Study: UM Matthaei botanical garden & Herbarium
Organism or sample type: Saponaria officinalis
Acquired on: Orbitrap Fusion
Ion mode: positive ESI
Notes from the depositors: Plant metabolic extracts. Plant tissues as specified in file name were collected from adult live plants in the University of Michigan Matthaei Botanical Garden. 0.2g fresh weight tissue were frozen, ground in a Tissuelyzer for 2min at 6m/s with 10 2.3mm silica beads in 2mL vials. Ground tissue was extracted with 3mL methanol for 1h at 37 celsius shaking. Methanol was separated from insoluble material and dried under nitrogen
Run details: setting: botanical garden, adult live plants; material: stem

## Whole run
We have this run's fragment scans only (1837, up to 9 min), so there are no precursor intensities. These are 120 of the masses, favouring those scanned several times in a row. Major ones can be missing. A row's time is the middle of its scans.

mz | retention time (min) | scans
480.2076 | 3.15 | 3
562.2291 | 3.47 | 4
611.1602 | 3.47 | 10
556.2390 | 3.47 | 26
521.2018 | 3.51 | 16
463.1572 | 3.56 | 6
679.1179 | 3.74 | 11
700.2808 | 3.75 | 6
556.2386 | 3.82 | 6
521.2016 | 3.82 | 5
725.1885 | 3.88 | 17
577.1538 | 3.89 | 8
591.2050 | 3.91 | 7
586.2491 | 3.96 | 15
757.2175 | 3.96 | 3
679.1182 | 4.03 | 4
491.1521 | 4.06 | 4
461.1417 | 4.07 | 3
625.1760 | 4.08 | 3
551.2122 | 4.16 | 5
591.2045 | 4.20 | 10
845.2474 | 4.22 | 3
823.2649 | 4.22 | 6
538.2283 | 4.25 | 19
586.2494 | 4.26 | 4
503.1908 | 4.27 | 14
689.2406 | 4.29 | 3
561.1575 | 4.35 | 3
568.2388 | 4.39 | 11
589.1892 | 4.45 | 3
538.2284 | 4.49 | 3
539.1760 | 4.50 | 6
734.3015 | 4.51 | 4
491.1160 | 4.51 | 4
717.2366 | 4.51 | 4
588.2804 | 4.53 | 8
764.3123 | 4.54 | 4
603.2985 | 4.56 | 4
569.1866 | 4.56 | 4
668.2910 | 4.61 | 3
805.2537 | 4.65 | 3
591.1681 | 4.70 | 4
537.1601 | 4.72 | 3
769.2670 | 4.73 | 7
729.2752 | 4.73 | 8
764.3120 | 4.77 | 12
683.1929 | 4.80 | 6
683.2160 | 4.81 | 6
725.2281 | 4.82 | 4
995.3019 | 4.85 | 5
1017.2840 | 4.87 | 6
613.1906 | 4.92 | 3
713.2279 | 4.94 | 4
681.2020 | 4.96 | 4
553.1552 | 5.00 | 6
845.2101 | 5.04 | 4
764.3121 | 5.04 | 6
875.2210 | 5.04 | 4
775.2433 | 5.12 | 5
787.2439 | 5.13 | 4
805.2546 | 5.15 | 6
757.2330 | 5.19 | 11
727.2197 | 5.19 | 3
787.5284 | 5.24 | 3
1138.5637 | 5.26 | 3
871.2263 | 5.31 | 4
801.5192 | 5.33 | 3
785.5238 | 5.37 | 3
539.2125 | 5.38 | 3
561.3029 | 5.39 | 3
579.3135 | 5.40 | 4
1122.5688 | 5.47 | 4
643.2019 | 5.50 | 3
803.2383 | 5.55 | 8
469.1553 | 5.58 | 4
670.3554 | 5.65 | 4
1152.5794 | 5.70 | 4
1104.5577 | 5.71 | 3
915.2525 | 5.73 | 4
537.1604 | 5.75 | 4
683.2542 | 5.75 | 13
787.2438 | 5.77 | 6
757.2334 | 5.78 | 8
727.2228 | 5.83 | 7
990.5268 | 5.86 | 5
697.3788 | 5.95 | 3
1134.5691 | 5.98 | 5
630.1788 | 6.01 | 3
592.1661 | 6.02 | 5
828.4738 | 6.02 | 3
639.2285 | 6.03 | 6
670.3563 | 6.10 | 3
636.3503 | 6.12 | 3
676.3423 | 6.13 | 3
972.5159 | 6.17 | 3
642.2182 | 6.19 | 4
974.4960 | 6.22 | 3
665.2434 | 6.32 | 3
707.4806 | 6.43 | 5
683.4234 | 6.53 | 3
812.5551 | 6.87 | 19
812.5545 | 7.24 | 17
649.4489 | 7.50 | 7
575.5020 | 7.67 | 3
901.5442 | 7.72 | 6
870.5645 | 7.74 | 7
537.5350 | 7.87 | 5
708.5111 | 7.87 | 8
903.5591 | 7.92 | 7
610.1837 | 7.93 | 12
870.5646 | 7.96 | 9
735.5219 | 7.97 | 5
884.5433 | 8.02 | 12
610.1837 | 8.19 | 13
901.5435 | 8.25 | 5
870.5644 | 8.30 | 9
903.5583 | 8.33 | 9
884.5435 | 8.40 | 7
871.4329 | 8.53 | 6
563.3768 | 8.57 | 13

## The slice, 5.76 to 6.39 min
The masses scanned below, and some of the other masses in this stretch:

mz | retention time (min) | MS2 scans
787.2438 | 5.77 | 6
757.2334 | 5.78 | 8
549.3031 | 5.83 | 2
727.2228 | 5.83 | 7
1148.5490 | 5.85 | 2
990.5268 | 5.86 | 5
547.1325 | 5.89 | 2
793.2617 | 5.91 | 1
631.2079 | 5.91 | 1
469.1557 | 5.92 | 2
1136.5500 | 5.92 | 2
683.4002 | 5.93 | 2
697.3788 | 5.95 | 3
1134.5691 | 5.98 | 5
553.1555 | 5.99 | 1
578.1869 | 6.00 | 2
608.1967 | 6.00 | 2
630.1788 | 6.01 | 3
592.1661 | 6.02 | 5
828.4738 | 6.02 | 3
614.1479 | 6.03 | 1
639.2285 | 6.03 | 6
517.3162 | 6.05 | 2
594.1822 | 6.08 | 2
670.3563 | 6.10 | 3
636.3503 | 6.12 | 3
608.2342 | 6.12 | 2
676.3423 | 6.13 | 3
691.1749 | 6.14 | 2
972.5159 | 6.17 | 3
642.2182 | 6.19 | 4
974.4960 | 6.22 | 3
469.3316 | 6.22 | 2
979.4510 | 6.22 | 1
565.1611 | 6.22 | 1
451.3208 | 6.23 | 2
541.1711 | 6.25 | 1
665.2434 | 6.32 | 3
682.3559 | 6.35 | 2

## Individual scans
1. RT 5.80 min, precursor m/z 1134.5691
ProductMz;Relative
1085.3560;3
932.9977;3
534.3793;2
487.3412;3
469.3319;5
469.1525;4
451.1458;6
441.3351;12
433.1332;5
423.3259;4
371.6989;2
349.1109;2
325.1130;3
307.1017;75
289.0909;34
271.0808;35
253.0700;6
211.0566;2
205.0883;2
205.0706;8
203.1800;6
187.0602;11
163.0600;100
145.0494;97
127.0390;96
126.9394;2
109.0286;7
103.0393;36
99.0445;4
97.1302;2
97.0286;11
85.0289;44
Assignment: Tentatively CC1(C)CCC2(C(=O)OC3OC(COC4OC(CO)C(O)C(O)C4O)C(O)C(OC4OC(COC(=O)CC(C)(O)CC(=O)O)C(O)C(O)C4O)C3O)CCC3(C)C(=CCC4C5(C)CCC(O)C(C)(C(=O)O)C5CCC43C)C2C1 or a related isomer (C54H84O24, [M+NH4]+).
Annotated peaks:
  85.0289 C4H5O2+
  97.0286 C5H5O2+
  99.0445 C5H7O2+
  103.0393 C4H7O3+
  109.0286 C6H5O2+
  145.0494 C6H9O4+
  163.0600 C6H11O5+
  187.0602 C8H11O5+
  203.1800 C15H23+
  205.0706 C8H13O6+
  253.0700 C12H13O6+
  271.0808 C12H15O7+
  289.0909 C12H17O8+
  307.1017 C12H19O9+
  433.1332 C18H25O12+
  441.3351 C29H45O3+
  451.1458 C18H27O13+
  469.3319 C30H45O4+
Ranked candidates for C54H84O24 [M+NH4]+:
  CC1(C)CCC2(C(=O)OC3OC(COC4OC(CO)C(O)C(O)C4O)C(O)C(OC4OC(COC(=O)CC(C)(O)CC(=O)O)C(O)C(O)C4O)C3O)CCC3(C)C(=CCC4C5(C)CCC(O)C(C)(C(=O)O)C5CCC43C)C2C1 (17%)
  CC1(C)CCC2(C(=O)OC3OC(COC4OC(COC(=O)CC(C)(O)CC(=O)O)C(O)C(O)C4O)C(O)C(OC4OC(CO)C(O)C(O)C4O)C3O)CCC3(C)C(=CCC4C5(C)CCC(O)C(C)(C(=O)O)C5CCC43C)C2C1 (6%)
  CC1(C)CCC2(C(=O)OC3OC(COC4OC(COC(=O)CC(C)(O)CC(=O)O)C(O)C(O)C4O)C(O)C(O)C3O)CCC3(C)C(=CCC4C5(C)CCC(OC6OC(CO)C(O)C(O)C6O)C(C)(C(=O)O)C5CCC43C)C2C1 (4%)
  other (73%)

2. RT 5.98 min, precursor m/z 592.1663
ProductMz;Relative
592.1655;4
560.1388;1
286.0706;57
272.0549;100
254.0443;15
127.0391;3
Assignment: Composition C27H30NO14+; not identified further.
Annotated peaks:
  254.0443 C14H8NO4+
  272.0549 C14H10NO5+
  286.0706 C15H12NO5+
  592.1655 precursor

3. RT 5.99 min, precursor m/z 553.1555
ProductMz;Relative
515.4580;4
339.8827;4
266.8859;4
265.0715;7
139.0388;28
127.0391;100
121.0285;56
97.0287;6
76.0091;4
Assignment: Ion C25H29O14+, likely [M+H]+ of C25H28O14; structure open.
Annotated peaks:
  97.0287 C5H5O2+
  121.0285 C7H5O2+
  139.0388 C7H7O3+
  265.0715 C13H13O6+

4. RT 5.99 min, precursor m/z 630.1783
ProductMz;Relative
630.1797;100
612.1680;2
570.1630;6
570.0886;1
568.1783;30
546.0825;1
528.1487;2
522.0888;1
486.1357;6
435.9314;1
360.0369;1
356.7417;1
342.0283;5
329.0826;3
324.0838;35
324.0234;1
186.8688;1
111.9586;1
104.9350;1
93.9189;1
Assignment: Best ion formula, uncertain: C28H33NNaO14+. This ion alone may not settle the call.
Annotated peaks:
  324.0838 C16H15NNaO5+
  342.0283 C7H13NNaO13+
  486.1357 C22H25NNaO10+
  568.1783 C27H31NNaO11+ (loss of CH2O3)
  612.1680 C28H31NNaO13+ (loss of H2O)
  630.1797 precursor

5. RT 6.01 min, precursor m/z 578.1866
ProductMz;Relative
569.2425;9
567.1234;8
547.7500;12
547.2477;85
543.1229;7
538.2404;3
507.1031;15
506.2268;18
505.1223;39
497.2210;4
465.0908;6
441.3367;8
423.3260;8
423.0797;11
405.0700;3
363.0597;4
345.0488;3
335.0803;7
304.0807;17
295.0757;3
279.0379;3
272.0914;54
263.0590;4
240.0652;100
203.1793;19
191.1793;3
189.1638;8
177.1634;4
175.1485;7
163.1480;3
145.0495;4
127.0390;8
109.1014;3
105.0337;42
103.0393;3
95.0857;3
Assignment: Ion C27H32NO13+, likely [M+H]+ of C27H31NO13; structure open.
Annotated peaks:
  105.0337 C7H5O+
  175.1485 C13H19+
  177.1634 C13H21+
  189.1638 C14H21+
  203.1793 C15H23+
  240.0652 C14H10NO3+
  272.0914 C15H14NO4+
  304.0807 C15H14NO6+
  423.0797 C18H17NO11+•
  505.1223 C23H23NO12+•

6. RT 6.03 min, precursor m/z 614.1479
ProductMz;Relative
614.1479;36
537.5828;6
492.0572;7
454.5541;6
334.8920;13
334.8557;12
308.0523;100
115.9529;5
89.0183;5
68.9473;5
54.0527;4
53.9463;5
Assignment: Composition C27H29NNaO14+; not identified further. This ion alone may not settle the call.
Annotated peaks:
  308.0523 C15H11NNaO5+
  614.1479 precursor

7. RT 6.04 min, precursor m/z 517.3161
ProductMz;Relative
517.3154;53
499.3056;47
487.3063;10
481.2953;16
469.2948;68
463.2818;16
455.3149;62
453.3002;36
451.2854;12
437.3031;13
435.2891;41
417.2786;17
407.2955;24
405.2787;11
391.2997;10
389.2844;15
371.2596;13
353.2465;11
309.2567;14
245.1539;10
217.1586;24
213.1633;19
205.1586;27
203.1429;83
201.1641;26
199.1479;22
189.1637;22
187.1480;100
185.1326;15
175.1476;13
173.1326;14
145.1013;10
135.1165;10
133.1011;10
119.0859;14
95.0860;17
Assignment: Composition C30H45O7+; not identified further.
Annotated peaks:
  95.0860 C7H11+
  119.0859 C9H11+
  133.1011 C10H13+
  135.1165 C10H15+
  145.1013 C11H13+
  173.1326 C13H17+
  175.1476 C13H19+
  185.1326 C14H17+
  187.1480 C14H19+
  189.1637 C14H21+
  199.1479 C15H19+
  201.1641 C15H21+
  203.1429 C14H19O+
  205.1586 C14H21O+
  213.1633 C16H21+
  217.1586 C15H21O+
  245.1539 C16H21O2+
  353.2465 C24H33O2+
  389.2844 C28H37O+
  391.2997 C28H39O+
  405.2787 C28H37O2+
  407.2955 C28H39O2+
  417.2786 C29H37O2+
  435.2891 C29H39O3+
  451.2854 C29H39O4+
  453.3002 C29H41O4+ (loss of CH2O2 + H2O)
  455.3149 C29H43O4+ (loss of CH2O3)
  469.2948 C29H41O5+ (loss of CH4O2)
  481.2953 C30H41O5+ (loss of 2 H2O)
  487.3063 C29H43O6+ (loss of CH2O)
  499.3056 C30H43O6+ (loss of H2O)
  517.3154 precursor

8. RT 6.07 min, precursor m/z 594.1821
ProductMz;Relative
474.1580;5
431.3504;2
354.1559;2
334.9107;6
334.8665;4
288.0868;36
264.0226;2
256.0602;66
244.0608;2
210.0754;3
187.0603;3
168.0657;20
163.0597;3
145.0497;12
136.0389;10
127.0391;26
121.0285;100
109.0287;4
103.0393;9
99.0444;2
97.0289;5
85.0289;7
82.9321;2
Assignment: Composition C27H32NO14+; not identified further.
Annotated peaks:
  85.0289 C4H5O2+
  97.0289 C5H5O2+
  103.0393 C4H7O3+
  121.0285 C7H5O2+
  136.0389 C7H6NO2+
  145.0497 C6H9O4+
  168.0657 C8H10NO3+
  256.0602 C14H10NO4+
  288.0868 C15H14NO5+

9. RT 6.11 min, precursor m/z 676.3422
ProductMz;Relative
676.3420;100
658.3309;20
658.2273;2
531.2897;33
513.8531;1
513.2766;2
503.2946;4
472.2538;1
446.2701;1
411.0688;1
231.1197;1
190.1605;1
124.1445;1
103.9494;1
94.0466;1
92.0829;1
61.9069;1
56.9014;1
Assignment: Level 4: C33H44F3N7O5 | [M+H]+.
Annotated peaks:
  658.3309 C33H43F3N7O4+ (loss of H2O)
  676.3420 precursor

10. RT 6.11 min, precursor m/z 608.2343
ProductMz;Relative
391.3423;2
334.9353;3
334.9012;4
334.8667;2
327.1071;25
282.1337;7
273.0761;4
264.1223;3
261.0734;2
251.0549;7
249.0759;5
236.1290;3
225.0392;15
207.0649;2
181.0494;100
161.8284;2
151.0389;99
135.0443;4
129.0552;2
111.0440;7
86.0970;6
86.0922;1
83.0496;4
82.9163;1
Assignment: Composition C29H38NO13+; not identified further.
Annotated peaks:
  83.0496 C5H7O+
  86.0970 C5H12N+
  111.0440 C6H7O2+
  135.0443 C8H7O2+
  151.0389 C8H7O3+
  181.0494 C9H9O4+
  225.0392 C10H9O6+
  249.0759 C13H13O5+
  251.0549 C12H11O6+
  282.1337 C14H20NO5+
  327.1071 C15H19O8+

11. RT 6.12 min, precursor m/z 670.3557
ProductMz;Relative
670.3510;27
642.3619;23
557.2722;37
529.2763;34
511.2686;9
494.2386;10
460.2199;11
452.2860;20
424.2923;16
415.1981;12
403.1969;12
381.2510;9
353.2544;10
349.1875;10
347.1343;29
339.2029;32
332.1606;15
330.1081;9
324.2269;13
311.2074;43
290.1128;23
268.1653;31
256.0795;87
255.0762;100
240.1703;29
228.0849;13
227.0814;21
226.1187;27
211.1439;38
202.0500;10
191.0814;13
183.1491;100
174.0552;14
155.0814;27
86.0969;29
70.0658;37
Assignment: Ion C33H48N7O8+, likely [M+H]+ of C33H47N7O8; structure open.
Annotated peaks:
  70.0658 C4H8N+
  86.0969 C5H12N+
  155.0814 C7H11N2O2+
  174.0552 C10H8NO2+
  183.1491 C10H19N2O+
  191.0814 C10H11N2O2+
  202.0500 C11H8NO3+
  211.1439 C11H19N2O2+
  226.1187 C10H16N3O3+
  227.0814 C13H11N2O2+
  240.1703 C12H22N3O2+
  255.0762 C14H11N2O3+
  256.0795 C7H10N7O4+
  268.1653 C13H22N3O3+
  290.1128 C14H16N3O4+
  324.2269 C15H28N6O2+•
  330.1081 C16H16N3O5+
  332.1606 C17H22N3O4+
  339.2029 C16H27N4O4+
  347.1343 C16H19N4O5+
  349.1875 C17H25N4O4+
  403.1969 C20H27N4O5+
  415.1981 C21H27N4O5+
  424.2923 C21H38N5O4+
  452.2860 C22H38N5O5+
  460.2199 C22H30N5O6+
  494.2386 C26H32N5O5+
  529.2763 C26H37N6O6+
  557.2722 C27H37N6O7+
  642.3619 C32H48N7O7+ (loss of CO)
  670.3510 precursor

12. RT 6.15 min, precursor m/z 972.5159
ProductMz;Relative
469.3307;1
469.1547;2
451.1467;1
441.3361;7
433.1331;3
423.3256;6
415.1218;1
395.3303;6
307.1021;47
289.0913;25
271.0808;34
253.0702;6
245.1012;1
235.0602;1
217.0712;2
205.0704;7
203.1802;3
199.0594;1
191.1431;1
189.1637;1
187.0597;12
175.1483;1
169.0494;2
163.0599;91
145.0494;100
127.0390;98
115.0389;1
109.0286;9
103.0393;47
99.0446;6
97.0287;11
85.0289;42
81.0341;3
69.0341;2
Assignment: Ion C48H78NO19+, likely [M+NH4]+ of C48H74O19; structure open.
Annotated peaks:
  85.0289 C4H5O2+
  97.0287 C5H5O2+
  99.0446 C5H7O2+
  103.0393 C4H7O3+
  109.0286 C6H5O2+
  145.0494 C6H9O4+
  163.0599 C6H11O5+
  187.0597 C8H11O5+
  205.0704 C8H13O6+
  253.0702 C12H13O6+
  271.0808 C12H15O7+
  289.0913 C12H17O8+
  307.1021 C12H19O9+
  395.3303 C28H43O+
  423.3256 C29H43O2+
  441.3361 C29H45O3+

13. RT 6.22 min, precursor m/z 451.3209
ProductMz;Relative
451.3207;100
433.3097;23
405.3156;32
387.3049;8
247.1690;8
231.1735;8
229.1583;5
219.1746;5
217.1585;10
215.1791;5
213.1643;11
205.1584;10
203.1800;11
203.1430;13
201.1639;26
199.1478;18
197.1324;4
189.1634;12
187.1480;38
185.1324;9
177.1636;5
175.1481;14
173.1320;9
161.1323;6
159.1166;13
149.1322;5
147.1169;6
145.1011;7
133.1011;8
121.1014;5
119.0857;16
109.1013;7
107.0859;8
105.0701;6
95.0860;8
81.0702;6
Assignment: Level 3: C30H42O3 | [M+H]+ | Dysolenticin B or isomer | CC(C)=CC1C=C(C2CCC3(C)C4=CCC5C(C)(C)C(=O)CCC5(C)C4CCC23C)C(=O)O1.
Annotated peaks:
  107.0859 C8H11+
  119.0857 C9H11+
  121.1014 C9H13+
  133.1011 C10H13+
  145.1011 C11H13+
  147.1169 C11H15+
  149.1322 C11H17+
  159.1166 C12H15+
  161.1323 C12H17+
  173.1320 C13H17+
  175.1481 C13H19+
  177.1636 C13H21+
  185.1324 C14H17+
  187.1480 C14H19+
  189.1634 C14H21+
  197.1324 C15H17+
  199.1478 C15H19+
  201.1639 C15H21+
  203.1800 C15H23+
  213.1643 C16H21+
  215.1791 C16H23+
  217.1585 C15H21O+
  229.1583 C16H21O+
  231.1735 C16H23O+
  387.3049 C29H39+ (loss of CH2O2 + H2O)
  405.3156 C29H41O+ (loss of CH2O2)
  433.3097 C30H41O2+ (loss of H2O)
  451.3207 precursor

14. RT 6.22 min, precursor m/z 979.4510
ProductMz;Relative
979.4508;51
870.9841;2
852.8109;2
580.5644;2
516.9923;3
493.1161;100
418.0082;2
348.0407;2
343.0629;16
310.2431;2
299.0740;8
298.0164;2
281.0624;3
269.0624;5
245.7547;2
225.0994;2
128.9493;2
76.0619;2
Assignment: Ion C47H72NaO20+, likely [M+Na]+ of C47H72O20; structure open.
Annotated peaks:
  269.0624 C10H14NaO7+
  299.0740 C11H16NaO8+
  343.0629 C12H16NaO10+
  493.1161 C17H26NaO15+
  979.4508 precursor
Ranked candidates for C47H72O20 [M+Na]+:
  CC1(C)CCC2(C(=O)O)C(O)CC3(C)C(=CCC4C5(C)CCC(OC6OC(C(=O)O)C(O)C(OC7OCC(O)C(O)C7O)C6OC6OC(CO)C(O)C(O)C6O)C(C)(C=O)C5CCC43C)C2C1 (48%)
  CC1CC(OC2OC(C(=O)O)C(O)C(OC3OCC(O)C(O)C3O)C2OC2OC(CO)C(O)C(O)C2O)C(C=O)C2CCC3(C)C(CC=C4C5CC(C)(C)CCC5(C(=O)O)C(O)CC43C)C12C (7%)
  CC1(C)CCC2(C(=O)O)C(O)CC3(C)C(=CCC4C5(C)CCC(OC6OC(OC=O)C(O)C(OC7OCC(O)C(O)C7O)C6OC6OC(CO)C(O)C(O)C6O)C(C)(C=O)C5CCC43C)C2C1 (5%)
  other (40%)

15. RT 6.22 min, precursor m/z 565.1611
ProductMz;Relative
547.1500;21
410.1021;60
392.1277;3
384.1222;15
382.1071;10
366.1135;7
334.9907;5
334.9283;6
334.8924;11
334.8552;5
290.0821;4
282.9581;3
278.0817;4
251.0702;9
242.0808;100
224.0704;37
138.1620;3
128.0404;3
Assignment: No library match. Formula candidates: C32H25N2O8+ 0.67. Top candidate: [M+H]+ of C32H24N2O8. Under C32H25N2O8+: peaks explained: 547.1500 C32H23N2O7+, 410.1021 C25H16NO5+, 384.1222 C24H18NO4+, 382.1071 C24H16NO4+, 366.1135 C24H16NO3+, 278.0817 C17H12NO3+, 251.0702 C16H11O3+, 242.0808 C14H12NO3+, 224.0704 C14H10NO2+. Precursor loses H2O to 547.1500.

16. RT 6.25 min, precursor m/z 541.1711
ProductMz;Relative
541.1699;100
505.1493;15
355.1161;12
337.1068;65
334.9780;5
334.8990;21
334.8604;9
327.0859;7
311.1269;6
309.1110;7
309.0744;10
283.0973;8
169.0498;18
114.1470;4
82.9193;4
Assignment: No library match. Formula: undetermined. Precursor loses 2 H2O to 505.1493. Small ions: 169.0498 C8H9O4+.

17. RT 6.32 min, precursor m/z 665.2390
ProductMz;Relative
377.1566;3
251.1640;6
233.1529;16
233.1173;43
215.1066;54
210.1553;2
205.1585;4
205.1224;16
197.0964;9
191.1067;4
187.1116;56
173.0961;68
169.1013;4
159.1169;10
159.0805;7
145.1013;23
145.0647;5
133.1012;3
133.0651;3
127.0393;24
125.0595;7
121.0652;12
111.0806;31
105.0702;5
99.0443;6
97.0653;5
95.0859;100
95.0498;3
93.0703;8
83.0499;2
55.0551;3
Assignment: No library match. Formula candidates: C39H37O10+ 0.23. Small ions: 159.1169 C12H15+, 145.1013 C11H13+, 125.0595 C7H9O2+, 121.0652 C8H9O+, 111.0806 C7H11O+, 99.0443 C5H7O2+, 95.0859 C7H11+, 93.0703 C7H9+.

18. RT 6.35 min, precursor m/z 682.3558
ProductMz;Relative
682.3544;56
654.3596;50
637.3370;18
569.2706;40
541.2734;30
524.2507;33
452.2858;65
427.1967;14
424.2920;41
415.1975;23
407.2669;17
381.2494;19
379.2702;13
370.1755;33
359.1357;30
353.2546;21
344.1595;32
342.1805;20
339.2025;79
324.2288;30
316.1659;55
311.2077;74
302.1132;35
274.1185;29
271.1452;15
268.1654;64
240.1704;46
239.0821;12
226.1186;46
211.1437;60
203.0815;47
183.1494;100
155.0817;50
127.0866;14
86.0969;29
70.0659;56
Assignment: Ion C34H48N7O8+, likely [M+H]+ of C34H47N7O8; structure open. Class: Carboxylic acids and derivatives.
Annotated peaks:
  70.0659 C4H8N+
  86.0969 C5H12N+
  127.0866 C6H11N2O+
  155.0817 C7H11N2O2+
  183.1494 C10H19N2O+
  203.0815 C11H11N2O2+
  211.1437 C11H19N2O2+
  226.1186 C10H16N3O3+
  239.0821 C14H11N2O2+
  240.1704 C12H22N3O2+
  268.1654 C13H22N3O3+
  274.1185 C14H16N3O3+
  302.1132 C15H16N3O4+
  311.2077 C15H27N4O3+
  316.1659 C17H22N3O3+
  324.2288 C17H30N3O3+
  339.2025 C16H27N4O4+
  342.1805 C19H24N3O3+
  353.2546 C18H33N4O3+
  359.1357 C17H19N4O5+
  370.1755 C20H24N3O4+
  379.2702 C20H35N4O3+
  415.1975 C21H27N4O5+
  424.2920 C21H38N5O4+
  427.1967 C22H27N4O5+
  452.2858 C22H38N5O5+
  524.2507 C27H34N5O6+
  569.2706 C28H37N6O7+
  654.3596 C33H48N7O7+ (loss of CO)
  682.3544 precursor

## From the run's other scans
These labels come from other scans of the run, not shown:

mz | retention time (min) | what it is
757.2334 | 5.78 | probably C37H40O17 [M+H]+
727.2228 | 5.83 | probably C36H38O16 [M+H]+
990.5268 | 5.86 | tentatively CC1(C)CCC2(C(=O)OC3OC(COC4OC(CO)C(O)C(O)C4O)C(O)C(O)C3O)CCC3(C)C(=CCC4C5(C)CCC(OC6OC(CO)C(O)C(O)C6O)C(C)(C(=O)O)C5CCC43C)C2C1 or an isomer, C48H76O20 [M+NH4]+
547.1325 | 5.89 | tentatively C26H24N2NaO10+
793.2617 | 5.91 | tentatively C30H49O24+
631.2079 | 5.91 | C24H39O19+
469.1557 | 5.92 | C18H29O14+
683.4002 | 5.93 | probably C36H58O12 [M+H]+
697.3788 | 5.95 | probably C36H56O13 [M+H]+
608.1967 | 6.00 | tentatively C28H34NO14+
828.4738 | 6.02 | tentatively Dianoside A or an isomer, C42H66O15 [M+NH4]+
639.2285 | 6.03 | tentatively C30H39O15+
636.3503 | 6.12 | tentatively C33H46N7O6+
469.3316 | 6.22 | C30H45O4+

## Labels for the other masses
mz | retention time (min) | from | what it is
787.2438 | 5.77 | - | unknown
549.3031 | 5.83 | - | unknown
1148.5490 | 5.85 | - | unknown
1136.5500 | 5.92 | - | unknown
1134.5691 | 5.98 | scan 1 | tentatively CC1(C)CCC2(C(=O)OC3OC(COC4OC(CO)C(O)C(O)C4O)C(O)C(OC4OC(COC(=O)CC(C)(O)CC(=O)O)C(O)C(O)C4O)C3O)CCC3(C)C(=CCC4C5(C)CCC(O)C(C)(C(=O)O)C5CCC43C)C2C1 or an isomer, C54H84O24 [M+NH4]+
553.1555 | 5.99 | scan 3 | probably C25H28O14 [M+H]+
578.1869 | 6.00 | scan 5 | probably C27H31NO13 [M+H]+
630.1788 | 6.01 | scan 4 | tentatively C28H33NNaO14+
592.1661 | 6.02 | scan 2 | C27H30NO14+
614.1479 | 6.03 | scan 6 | probably C27H29NNaO14+
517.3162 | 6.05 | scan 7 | C30H45O7+
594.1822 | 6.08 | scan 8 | C27H32NO14+
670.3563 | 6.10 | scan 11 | probably C33H47N7O8 [M+H]+
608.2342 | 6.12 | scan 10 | C29H38NO13+
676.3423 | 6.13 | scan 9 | probably C33H44F3N7O5 [M+H]+
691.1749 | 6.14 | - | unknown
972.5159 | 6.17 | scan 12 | probably C48H74O19 [M+NH4]+
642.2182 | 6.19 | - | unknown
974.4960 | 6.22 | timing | probably [M+NH4]+ of the molecule that gives 979.4510 (C47H72O20)
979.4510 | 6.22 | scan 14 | probably C47H72O20 [M+Na]+
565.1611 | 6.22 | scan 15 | unknown
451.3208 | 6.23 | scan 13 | tentatively Dysolenticin B or an isomer, C30H42O3 [M+H]+
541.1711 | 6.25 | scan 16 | unknown
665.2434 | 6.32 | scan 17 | unknown
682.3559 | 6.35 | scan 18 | probably C34H47N7O8 [M+H]+

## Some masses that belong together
- At 6.22 min, 2 masses probably come from one molecule, C47H72O20: 979.4510 [M+Na]+ and 974.4960 [M+NH4]+.